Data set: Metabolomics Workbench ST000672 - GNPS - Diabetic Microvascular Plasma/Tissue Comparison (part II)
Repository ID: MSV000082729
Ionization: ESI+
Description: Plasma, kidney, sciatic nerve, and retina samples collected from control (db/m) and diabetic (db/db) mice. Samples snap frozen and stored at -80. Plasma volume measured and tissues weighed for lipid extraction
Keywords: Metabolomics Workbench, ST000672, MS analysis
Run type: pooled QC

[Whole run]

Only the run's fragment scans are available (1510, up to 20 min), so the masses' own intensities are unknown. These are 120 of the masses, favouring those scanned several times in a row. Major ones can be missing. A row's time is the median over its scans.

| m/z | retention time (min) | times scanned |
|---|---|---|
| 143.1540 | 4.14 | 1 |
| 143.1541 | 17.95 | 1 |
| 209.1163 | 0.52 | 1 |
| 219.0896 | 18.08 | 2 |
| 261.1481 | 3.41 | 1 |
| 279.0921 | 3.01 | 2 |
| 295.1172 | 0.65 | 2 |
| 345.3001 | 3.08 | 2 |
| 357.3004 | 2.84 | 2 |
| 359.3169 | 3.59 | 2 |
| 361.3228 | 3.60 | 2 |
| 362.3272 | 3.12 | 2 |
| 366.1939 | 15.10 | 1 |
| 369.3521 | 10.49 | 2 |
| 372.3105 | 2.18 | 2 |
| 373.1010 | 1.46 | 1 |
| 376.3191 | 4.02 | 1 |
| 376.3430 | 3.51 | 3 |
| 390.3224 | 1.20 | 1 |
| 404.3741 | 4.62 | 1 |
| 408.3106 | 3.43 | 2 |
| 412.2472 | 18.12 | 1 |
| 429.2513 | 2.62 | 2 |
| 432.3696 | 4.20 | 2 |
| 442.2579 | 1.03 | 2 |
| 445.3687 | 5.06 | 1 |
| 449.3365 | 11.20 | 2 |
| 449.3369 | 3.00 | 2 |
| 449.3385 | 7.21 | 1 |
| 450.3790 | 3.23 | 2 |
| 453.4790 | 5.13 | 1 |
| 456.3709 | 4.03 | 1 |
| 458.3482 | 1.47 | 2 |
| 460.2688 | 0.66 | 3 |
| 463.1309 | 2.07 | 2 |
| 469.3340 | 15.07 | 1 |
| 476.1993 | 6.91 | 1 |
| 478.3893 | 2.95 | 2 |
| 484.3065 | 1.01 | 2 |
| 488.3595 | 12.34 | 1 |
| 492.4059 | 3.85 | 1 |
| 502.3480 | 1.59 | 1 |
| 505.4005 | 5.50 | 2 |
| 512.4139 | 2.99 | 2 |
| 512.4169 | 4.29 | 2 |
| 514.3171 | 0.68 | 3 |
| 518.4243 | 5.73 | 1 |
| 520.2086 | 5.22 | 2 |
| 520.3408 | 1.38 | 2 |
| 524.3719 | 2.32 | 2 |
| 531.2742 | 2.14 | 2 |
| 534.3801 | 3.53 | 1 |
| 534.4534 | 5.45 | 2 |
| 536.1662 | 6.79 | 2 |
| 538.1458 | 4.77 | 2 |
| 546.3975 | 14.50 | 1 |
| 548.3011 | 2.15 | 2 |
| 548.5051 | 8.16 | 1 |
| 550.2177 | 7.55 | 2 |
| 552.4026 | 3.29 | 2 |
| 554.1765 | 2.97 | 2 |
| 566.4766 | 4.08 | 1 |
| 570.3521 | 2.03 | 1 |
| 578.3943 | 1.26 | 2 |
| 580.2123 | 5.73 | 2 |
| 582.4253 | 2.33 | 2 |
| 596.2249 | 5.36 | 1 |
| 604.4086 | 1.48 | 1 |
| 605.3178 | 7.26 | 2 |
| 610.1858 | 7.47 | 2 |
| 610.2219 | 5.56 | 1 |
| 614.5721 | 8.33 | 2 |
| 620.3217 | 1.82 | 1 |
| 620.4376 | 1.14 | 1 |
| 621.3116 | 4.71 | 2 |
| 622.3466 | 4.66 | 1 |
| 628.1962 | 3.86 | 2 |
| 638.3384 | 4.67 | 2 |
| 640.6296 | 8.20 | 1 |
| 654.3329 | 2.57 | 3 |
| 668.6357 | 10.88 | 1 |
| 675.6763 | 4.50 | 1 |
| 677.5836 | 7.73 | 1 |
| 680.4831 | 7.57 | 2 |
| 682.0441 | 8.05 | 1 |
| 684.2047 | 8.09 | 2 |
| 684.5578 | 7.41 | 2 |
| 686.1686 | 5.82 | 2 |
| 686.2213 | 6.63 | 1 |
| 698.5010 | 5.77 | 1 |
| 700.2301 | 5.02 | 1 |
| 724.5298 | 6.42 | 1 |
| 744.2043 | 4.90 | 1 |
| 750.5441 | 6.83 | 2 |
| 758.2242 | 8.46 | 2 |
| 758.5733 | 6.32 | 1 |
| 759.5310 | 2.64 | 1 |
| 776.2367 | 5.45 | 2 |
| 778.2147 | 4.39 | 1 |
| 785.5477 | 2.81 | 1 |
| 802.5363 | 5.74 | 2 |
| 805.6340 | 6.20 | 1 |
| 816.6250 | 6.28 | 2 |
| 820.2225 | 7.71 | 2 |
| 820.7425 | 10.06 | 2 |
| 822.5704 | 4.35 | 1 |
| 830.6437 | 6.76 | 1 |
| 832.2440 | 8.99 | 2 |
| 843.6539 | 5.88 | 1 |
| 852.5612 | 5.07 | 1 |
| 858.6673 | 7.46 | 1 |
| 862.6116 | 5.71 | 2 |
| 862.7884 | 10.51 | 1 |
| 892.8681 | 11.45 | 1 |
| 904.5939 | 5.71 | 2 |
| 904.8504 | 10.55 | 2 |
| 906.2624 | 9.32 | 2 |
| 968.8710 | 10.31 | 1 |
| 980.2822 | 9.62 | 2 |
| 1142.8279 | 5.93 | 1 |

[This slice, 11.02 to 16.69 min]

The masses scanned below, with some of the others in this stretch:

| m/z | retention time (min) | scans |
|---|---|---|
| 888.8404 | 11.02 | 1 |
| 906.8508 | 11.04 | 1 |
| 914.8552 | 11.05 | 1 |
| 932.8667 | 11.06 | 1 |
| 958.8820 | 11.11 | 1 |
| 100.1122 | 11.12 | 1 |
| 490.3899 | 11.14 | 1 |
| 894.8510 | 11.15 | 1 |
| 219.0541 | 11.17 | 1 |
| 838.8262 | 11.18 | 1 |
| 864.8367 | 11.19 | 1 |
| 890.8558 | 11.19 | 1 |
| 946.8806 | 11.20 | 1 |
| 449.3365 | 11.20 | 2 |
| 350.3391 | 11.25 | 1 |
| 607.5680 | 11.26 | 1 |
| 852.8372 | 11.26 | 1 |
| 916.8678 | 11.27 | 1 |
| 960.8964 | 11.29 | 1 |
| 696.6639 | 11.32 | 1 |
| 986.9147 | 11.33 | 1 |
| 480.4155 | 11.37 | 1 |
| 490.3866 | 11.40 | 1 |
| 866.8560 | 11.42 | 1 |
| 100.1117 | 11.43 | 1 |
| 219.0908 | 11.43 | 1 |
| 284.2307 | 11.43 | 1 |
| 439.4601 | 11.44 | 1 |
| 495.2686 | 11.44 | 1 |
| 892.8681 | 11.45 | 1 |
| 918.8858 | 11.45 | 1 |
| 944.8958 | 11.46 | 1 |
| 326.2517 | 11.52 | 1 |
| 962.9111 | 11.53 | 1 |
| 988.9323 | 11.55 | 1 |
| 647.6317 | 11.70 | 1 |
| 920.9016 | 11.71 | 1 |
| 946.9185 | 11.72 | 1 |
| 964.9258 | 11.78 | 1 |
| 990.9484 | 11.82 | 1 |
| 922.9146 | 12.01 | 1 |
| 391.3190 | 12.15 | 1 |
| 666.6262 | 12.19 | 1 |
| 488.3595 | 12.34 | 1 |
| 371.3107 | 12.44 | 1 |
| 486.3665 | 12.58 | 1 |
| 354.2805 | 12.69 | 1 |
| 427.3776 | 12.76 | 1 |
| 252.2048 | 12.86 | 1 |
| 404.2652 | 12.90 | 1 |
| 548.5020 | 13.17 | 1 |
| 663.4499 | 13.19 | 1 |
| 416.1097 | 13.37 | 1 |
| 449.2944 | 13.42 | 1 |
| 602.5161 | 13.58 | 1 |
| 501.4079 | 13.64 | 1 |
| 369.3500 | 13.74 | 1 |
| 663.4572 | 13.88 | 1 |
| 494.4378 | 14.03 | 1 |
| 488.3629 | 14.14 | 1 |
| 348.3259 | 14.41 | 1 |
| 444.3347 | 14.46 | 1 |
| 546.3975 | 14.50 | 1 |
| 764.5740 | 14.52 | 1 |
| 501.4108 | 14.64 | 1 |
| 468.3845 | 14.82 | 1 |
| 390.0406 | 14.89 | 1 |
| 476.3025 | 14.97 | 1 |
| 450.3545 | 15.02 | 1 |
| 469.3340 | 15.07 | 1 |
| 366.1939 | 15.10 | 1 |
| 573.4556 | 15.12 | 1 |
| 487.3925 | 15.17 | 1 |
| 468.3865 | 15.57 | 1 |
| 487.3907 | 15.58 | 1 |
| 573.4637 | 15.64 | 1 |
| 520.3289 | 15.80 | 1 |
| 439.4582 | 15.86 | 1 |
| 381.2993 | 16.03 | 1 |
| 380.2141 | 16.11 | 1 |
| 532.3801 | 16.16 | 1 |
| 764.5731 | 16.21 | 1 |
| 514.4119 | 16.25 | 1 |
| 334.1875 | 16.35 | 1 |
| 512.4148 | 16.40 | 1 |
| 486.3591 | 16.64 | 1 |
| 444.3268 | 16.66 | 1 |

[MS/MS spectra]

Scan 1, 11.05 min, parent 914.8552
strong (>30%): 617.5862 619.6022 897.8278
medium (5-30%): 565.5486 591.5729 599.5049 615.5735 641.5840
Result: Likely formula C59H108O5 ([M+NH4]+, ion C59H112NO5+). Class: Glycerolipids.
Peaks: 897.8278 C59H109O5+ (loss of NH3); 619.6022 C41H79O3+; 617.5862 C41H77O3+; 615.5735 C41H75O3+; 591.5729 C39H75O3+

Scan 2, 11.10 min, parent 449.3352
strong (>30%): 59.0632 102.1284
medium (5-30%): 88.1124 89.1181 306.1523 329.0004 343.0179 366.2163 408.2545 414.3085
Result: By mass alone: 102.1284 C6H16N+, 88.1124 C5H14N+. No confident formula. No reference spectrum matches.

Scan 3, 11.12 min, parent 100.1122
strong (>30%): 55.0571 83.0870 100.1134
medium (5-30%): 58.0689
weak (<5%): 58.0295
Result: Tentative composition C6H14N+. This scan alone may not settle the call.

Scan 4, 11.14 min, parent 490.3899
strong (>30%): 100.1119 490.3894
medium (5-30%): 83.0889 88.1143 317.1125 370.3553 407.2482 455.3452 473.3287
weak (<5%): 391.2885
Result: Likely formula C30H51NO4 ([M+H]+, ion C30H52NO4+). This scan alone may not settle the call.
Peaks: 490.3894 C30H52NO4+ (precursor); 100.1119 C6H14N+

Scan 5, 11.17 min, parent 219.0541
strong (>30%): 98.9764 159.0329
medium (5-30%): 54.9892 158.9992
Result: Likely metal adduct ion.

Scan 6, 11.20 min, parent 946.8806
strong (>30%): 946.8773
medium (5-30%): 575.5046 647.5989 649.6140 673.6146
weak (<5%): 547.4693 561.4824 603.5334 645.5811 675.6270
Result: [M+NH4]+ of TG 57:2, C60H112O6 (rule-based lipid annotation).
Peaks: 946.8773 C60H116NO6+ (precursor); 673.6146 C44H81O4+; 649.6140 C42H81O4+; 647.5989 C42H79O4+; 645.5811 C42H77O4+; 603.5334 C39H71O4+; 575.5046 C37H67O4+

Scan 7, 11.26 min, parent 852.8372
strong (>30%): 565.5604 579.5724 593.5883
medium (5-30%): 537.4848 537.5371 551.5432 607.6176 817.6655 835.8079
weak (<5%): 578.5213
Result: Tentative composition C54H110NO5+.
Peaks: 593.5883 C39H77O3+; 579.5724 C38H75O3+; 565.5604 C37H73O3+; 551.5432 C36H71O3+

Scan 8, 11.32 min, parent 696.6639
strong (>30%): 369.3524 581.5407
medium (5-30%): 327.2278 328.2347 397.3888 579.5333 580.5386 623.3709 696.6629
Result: Lipid: CE 20:1 (C47H82O2, [M+NH4]+). Double-bond position and branching are not determined.
Peaks: 696.6629 C47H86NO2+ (precursor); 369.3524 C27H45+

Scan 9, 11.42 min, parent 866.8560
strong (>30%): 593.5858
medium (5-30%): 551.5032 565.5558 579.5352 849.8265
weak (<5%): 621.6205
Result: Tentative composition C55H112NO5+.
Peaks: 849.8265 C55H109O5+ (loss of NH3); 621.6205 C41H81O3+; 593.5858 C39H77O3+; 565.5558 C37H73O3+

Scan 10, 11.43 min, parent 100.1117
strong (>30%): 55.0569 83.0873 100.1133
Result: Tentative composition C6H14N+. This scan alone may not settle the call.

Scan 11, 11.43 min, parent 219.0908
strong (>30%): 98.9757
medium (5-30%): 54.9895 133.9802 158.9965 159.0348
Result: Likely metal adduct ion.

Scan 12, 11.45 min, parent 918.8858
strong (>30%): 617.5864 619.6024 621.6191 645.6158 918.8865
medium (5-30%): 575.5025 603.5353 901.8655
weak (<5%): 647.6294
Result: Tentative composition C59H116NO5+.
Peaks: 918.8865 C59H116NO5+ (precursor); 901.8655 C59H113O5+ (loss of NH3); 621.6191 C41H81O3+; 619.6024 C41H79O3+; 617.5864 C41H77O3+

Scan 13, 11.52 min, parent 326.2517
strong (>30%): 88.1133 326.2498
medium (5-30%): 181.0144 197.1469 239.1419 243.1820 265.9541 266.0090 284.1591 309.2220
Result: By mass alone: 88.1133 C5H14N+. No confident formula. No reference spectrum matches.

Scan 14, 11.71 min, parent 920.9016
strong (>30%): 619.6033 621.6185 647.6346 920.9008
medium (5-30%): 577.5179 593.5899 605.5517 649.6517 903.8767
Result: Tentative composition C59H118NO5+.
Peaks: 920.9008 C59H118NO5+ (precursor); 903.8767 C59H115O5+ (loss of NH3); 649.6517 C43H85O3+; 647.6346 C43H83O3+; 621.6185 C41H81O3+; 619.6033 C41H79O3+; 593.5899 C39H77O3+

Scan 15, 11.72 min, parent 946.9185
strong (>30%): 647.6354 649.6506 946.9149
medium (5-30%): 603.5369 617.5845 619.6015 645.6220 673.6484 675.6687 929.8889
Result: Likely formula C61H116O5 ([M+NH4]+, ion C61H120NO5+). Class: Glycerolipids.
Peaks: 946.9149 C61H120NO5+ (precursor); 929.8889 C61H117O5+ (loss of NH3); 675.6687 C45H87O3+; 673.6484 C45H85O3+; 649.6506 C43H85O3+; 647.6354 C43H83O3+; 645.6220 C43H81O3+; 619.6015 C41H79O3+

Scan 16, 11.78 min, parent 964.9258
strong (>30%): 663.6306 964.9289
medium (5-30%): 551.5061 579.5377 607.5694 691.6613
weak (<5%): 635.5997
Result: Level 3: TG 58:0 | C61H118O6 | [M+NH4]+. Sum composition; the individual chains are not resolved.
Peaks: 964.9289 C61H122NO6+ (precursor); 691.6613 C45H87O4+; 663.6306 C43H83O4+; 635.5997 C41H79O4+; 607.5694 C39H75O4+; 579.5377 C37H71O4+; 551.5061 C35H67O4+

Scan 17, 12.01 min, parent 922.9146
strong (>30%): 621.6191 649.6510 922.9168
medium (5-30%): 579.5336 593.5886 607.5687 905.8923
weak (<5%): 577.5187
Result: Tentative composition C59H120NO5+.
Peaks: 922.9168 C59H120NO5+ (precursor); 905.8923 C59H117O5+ (loss of NH3); 649.6510 C43H85O3+; 621.6191 C41H81O3+; 593.5886 C39H77O3+

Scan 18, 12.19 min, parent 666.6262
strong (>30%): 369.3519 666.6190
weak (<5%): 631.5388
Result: Likely formula C45H76O2 ([M+NH4]+, ion C45H80NO2+). Class: Steroids and steroid derivatives.
Peaks: 666.6190 C45H80NO2+ (precursor); 369.3519 C27H45+

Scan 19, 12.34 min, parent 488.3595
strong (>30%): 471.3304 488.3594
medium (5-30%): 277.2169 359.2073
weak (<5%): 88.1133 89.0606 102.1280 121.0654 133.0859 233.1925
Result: Ion formula C26H50NO7+; adduct and structure open.

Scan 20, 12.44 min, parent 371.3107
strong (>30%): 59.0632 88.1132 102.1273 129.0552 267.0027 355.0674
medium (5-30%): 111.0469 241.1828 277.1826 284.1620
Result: By mass alone: 102.1273 C6H16N+, 88.1132 C5H14N+. No confident formula. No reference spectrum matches.

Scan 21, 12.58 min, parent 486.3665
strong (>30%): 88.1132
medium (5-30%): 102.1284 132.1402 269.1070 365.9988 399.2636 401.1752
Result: By mass alone: 102.1284 C6H16N+, 88.1132 C5H14N+. No confident formula. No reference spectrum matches.

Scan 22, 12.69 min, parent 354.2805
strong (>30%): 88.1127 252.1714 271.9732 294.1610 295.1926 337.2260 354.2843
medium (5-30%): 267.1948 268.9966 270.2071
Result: By mass alone: 88.1127 C5H14N+. No confident formula. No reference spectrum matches.

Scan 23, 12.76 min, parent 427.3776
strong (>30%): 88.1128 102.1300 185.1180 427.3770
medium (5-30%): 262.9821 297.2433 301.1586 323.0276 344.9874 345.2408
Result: By mass alone: 88.1128 C5H14N+. No confident formula. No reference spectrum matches.

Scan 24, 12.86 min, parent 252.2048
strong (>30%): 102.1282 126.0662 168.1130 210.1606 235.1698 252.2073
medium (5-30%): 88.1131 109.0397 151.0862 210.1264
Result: By mass alone: 102.1282 C6H16N+, 88.1131 C5H14N+. No confident formula. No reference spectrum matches.

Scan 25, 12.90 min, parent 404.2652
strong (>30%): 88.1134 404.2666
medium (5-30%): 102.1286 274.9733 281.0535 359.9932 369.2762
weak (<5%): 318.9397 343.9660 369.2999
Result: By mass alone: 102.1286 C6H16N+, 88.1134 C5H14N+. No confident formula. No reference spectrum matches.

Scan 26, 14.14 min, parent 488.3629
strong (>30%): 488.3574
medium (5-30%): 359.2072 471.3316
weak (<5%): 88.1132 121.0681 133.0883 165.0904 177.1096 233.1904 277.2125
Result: Tentatively CC(C)(C)CC(C)(C)c1ccc(OCCOCCOCCOCCOCCOCCO)cc1 or a related isomer (C26H46O7, [M+NH4]+). Class: Benzene and substituted derivatives.
Peaks: 488.3574 C26H50NO7+ (precursor); 471.3316 C26H47O7+ (loss of NH3); 359.2072 C18H31O7+; 233.1904 C16H25O+
Possible structures for C26H46O7 [M+NH4]+ (probability): CC(C)(C)CC(C)(C)c1ccc(OCCOCCOCCOCCOCCOCCO)cc1: 48%; other: 52%

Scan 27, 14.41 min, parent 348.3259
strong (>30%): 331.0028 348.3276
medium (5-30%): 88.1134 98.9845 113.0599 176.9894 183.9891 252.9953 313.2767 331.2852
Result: By mass alone: 88.1134 C5H14N+. No confident formula. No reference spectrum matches.

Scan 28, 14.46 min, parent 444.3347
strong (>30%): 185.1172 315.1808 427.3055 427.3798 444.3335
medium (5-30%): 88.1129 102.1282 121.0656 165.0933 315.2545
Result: By mass alone: 102.1282 C6H16N+, 88.1129 C5H14N+. No confident formula. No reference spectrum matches.

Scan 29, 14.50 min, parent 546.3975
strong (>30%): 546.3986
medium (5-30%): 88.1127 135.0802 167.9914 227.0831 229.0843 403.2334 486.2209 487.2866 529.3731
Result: Losses from the precursor: NH3 to 529.3731. By mass alone: 88.1127 C5H14N+. No confident formula. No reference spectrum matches.

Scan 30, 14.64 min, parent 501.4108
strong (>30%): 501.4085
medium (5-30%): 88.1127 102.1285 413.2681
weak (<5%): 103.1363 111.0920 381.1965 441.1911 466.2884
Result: By mass alone: 111.0920 C6H11N2+, 102.1285 C6H16N+, 88.1127 C5H14N+. No confident formula. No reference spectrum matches.

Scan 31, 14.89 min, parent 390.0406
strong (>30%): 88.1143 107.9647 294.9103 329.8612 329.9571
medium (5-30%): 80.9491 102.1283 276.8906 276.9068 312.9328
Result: Likely inorganic or metal-containing ion.

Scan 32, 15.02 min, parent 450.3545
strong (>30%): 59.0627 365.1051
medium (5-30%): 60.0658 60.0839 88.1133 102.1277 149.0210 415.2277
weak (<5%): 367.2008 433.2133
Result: By mass alone: 102.1277 C6H16N+, 88.1133 C5H14N+. No confident formula. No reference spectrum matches.

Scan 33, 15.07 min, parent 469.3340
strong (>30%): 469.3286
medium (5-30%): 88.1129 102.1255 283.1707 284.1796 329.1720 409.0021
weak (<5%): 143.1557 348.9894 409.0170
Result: By mass alone: 143.1557 C8H19N2+, 88.1129 C5H14N+. No confident formula. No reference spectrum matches.

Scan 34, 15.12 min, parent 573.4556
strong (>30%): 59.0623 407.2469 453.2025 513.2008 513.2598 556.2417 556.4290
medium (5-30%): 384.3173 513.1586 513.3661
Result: Losses from the precursor: NH3 to 556.4290. No confident formula. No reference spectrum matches.

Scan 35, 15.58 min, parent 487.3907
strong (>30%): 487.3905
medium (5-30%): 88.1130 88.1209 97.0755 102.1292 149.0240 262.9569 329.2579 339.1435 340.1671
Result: By mass alone: 102.1292 C6H16N+, 88.1130 C5H14N+. No confident formula. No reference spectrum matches.

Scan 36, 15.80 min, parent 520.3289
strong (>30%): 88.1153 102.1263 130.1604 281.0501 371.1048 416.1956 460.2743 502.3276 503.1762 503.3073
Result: By mass alone: 130.1604 C8H20N+. No confident formula. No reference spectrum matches.

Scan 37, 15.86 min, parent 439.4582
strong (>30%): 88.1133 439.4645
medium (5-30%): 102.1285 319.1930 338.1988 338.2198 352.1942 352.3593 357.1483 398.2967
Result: By mass alone: 102.1285 C6H16N+, 88.1133 C5H14N+. No confident formula. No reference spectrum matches.

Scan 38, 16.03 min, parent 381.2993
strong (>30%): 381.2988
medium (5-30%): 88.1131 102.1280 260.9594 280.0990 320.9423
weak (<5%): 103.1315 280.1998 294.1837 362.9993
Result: By mass alone: 102.1280 C6H16N+, 88.1131 C5H14N+. No confident formula. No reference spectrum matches.

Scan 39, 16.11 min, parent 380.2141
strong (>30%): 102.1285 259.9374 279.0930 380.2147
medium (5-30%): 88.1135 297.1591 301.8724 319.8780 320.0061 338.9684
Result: By mass alone: 102.1285 C6H16N+, 88.1135 C5H14N+. No confident formula. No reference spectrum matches.

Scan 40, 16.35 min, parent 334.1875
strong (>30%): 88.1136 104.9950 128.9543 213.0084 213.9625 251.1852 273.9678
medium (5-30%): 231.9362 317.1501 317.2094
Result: By mass alone: 88.1136 C5H14N+. No confident formula. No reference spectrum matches.

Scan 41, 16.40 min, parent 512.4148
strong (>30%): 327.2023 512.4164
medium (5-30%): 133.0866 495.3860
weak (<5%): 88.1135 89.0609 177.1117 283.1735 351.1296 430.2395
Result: Likely formula C26H54O8 ([M+NH4]+, ion C26H58NO8+).
Peaks: 512.4164 C26H58NO8+ (precursor); 327.2023 C14H31O8+; 133.0866 C6H13O3+; 89.0609 C4H9O2+
Possible structures for C26H54O8 [M+NH4]+ (probability): Dodecylheptaglycol, CCCCCCCCCCCCOCCOCCOCCOCCOCCOCCOCCO: 14%; CCCCCCCCCCC(C)OCCOCCOCCOCCOCCOCCOCCO (in silico): 7%; CCCCCCCC(CCCC)OCCOCCOCCOCCOCCOCCOCCO: 6%; other: 73%

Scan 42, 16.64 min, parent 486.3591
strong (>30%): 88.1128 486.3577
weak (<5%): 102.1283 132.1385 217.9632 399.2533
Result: Candidate ion formulas, none certain: C30H48NO4+, score 0.78. The first would be C30H47NO4 as [M+H]+. Assuming C30H48NO4+: peaks explained: 399.2533 C25H35O4+, 132.1385 C7H18NO+, 102.1283 C6H16N+, 88.1128 C5H14N+. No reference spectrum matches.

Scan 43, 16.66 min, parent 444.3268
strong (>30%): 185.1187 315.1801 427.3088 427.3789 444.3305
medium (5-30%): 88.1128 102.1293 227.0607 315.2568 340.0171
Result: By mass alone: 102.1293 C6H16N+, 88.1128 C5H14N+. No confident formula. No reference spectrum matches.

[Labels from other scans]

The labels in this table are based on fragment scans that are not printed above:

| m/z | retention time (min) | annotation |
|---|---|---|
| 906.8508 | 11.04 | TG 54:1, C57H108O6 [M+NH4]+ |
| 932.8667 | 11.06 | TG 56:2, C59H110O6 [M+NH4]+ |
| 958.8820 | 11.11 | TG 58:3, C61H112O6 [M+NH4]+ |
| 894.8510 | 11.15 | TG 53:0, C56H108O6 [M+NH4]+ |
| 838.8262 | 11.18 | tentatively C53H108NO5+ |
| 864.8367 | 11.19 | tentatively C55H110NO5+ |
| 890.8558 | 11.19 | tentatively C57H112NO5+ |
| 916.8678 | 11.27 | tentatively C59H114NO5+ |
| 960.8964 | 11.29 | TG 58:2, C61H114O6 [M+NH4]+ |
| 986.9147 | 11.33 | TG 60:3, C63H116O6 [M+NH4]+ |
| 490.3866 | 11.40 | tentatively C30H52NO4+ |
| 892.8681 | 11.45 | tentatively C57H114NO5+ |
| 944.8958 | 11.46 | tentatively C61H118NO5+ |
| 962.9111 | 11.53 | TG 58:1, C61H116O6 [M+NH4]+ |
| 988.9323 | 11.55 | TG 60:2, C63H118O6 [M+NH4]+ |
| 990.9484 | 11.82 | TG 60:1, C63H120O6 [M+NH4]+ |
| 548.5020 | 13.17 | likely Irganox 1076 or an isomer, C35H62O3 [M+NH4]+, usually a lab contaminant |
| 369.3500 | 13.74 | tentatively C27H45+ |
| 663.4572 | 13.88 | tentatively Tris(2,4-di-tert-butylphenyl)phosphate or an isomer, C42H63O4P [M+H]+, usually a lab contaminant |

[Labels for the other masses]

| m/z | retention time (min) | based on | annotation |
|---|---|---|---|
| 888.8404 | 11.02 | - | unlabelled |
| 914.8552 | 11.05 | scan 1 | probably C59H108O5 [M+NH4]+ |
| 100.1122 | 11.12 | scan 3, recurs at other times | tentatively C6H14N+ (perhaps background, or a peak's tail) |
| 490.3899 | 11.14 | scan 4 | probably C30H51NO4 [M+H]+ |
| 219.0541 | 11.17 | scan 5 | probably a metal adduct ion |
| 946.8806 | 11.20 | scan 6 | TG 57:2, C60H112O6 [M+NH4]+ |
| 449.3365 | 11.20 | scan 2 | unlabelled |
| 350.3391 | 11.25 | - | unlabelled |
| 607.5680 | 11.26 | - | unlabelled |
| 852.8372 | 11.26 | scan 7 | tentatively C54H110NO5+ |
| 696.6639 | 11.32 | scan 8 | CE 20:1, C47H82O2 [M+NH4]+ |
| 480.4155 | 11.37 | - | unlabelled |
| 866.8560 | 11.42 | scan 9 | tentatively C55H112NO5+ |
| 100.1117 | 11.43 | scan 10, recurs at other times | tentatively C6H14N+ (perhaps background, or a peak's tail) |
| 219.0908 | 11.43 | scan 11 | probably a metal adduct ion |
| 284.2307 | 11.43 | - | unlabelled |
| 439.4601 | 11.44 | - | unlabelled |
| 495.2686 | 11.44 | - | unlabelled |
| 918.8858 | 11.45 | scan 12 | tentatively C59H116NO5+ |
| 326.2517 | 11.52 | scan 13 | unlabelled |
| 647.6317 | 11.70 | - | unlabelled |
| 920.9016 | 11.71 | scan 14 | tentatively C59H118NO5+ |
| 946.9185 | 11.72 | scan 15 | probably C61H116O5 [M+NH4]+ |
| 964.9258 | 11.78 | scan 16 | TG 58:0, C61H118O6 [M+NH4]+ |
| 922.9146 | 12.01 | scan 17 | tentatively C59H120NO5+ |
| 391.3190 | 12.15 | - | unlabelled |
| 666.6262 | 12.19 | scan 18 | probably C45H76O2 [M+NH4]+ |
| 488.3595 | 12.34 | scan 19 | probably C26H50NO7+ |
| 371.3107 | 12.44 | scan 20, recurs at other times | unlabelled (perhaps background, or a peak's tail) |
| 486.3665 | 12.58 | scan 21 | unlabelled |
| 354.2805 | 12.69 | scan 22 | unlabelled |
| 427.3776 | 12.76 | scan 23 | unlabelled |
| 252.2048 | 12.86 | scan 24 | unlabelled |
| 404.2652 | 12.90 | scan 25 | unlabelled |
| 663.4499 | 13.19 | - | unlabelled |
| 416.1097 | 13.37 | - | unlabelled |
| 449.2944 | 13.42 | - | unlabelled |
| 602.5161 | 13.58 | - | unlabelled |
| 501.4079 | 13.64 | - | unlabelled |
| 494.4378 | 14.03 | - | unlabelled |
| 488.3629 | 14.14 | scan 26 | tentatively CC(C)(C)CC(C)(C)c1ccc(OCCOCCOCCOCCOCCOCCO)cc1 or an isomer, C26H46O7 [M+NH4]+, usually a lab contaminant |
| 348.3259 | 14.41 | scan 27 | unlabelled |
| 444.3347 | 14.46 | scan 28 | unlabelled |
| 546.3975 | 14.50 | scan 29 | unlabelled |
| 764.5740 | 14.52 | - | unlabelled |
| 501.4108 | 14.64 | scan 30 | unlabelled |
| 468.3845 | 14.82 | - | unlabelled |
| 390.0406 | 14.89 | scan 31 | probably an inorganic or metal-containing ion |
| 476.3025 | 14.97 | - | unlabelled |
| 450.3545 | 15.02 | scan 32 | unlabelled |
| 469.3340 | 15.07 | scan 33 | unlabelled |
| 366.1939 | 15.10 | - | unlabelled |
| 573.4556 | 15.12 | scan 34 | unlabelled |
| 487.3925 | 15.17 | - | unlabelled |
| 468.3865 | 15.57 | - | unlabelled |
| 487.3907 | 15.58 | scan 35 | unlabelled |
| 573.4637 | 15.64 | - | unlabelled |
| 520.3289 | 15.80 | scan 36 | unlabelled |
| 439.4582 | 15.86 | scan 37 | unlabelled |
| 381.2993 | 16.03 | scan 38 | unlabelled |
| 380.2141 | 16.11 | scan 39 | unlabelled |
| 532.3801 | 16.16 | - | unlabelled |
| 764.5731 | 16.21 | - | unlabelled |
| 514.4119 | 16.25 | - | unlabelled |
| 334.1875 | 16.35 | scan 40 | unlabelled |
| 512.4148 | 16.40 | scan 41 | probably C26H54O8 [M+NH4]+ |
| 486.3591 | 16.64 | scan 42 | unlabelled |
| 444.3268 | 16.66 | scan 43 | unlabelled |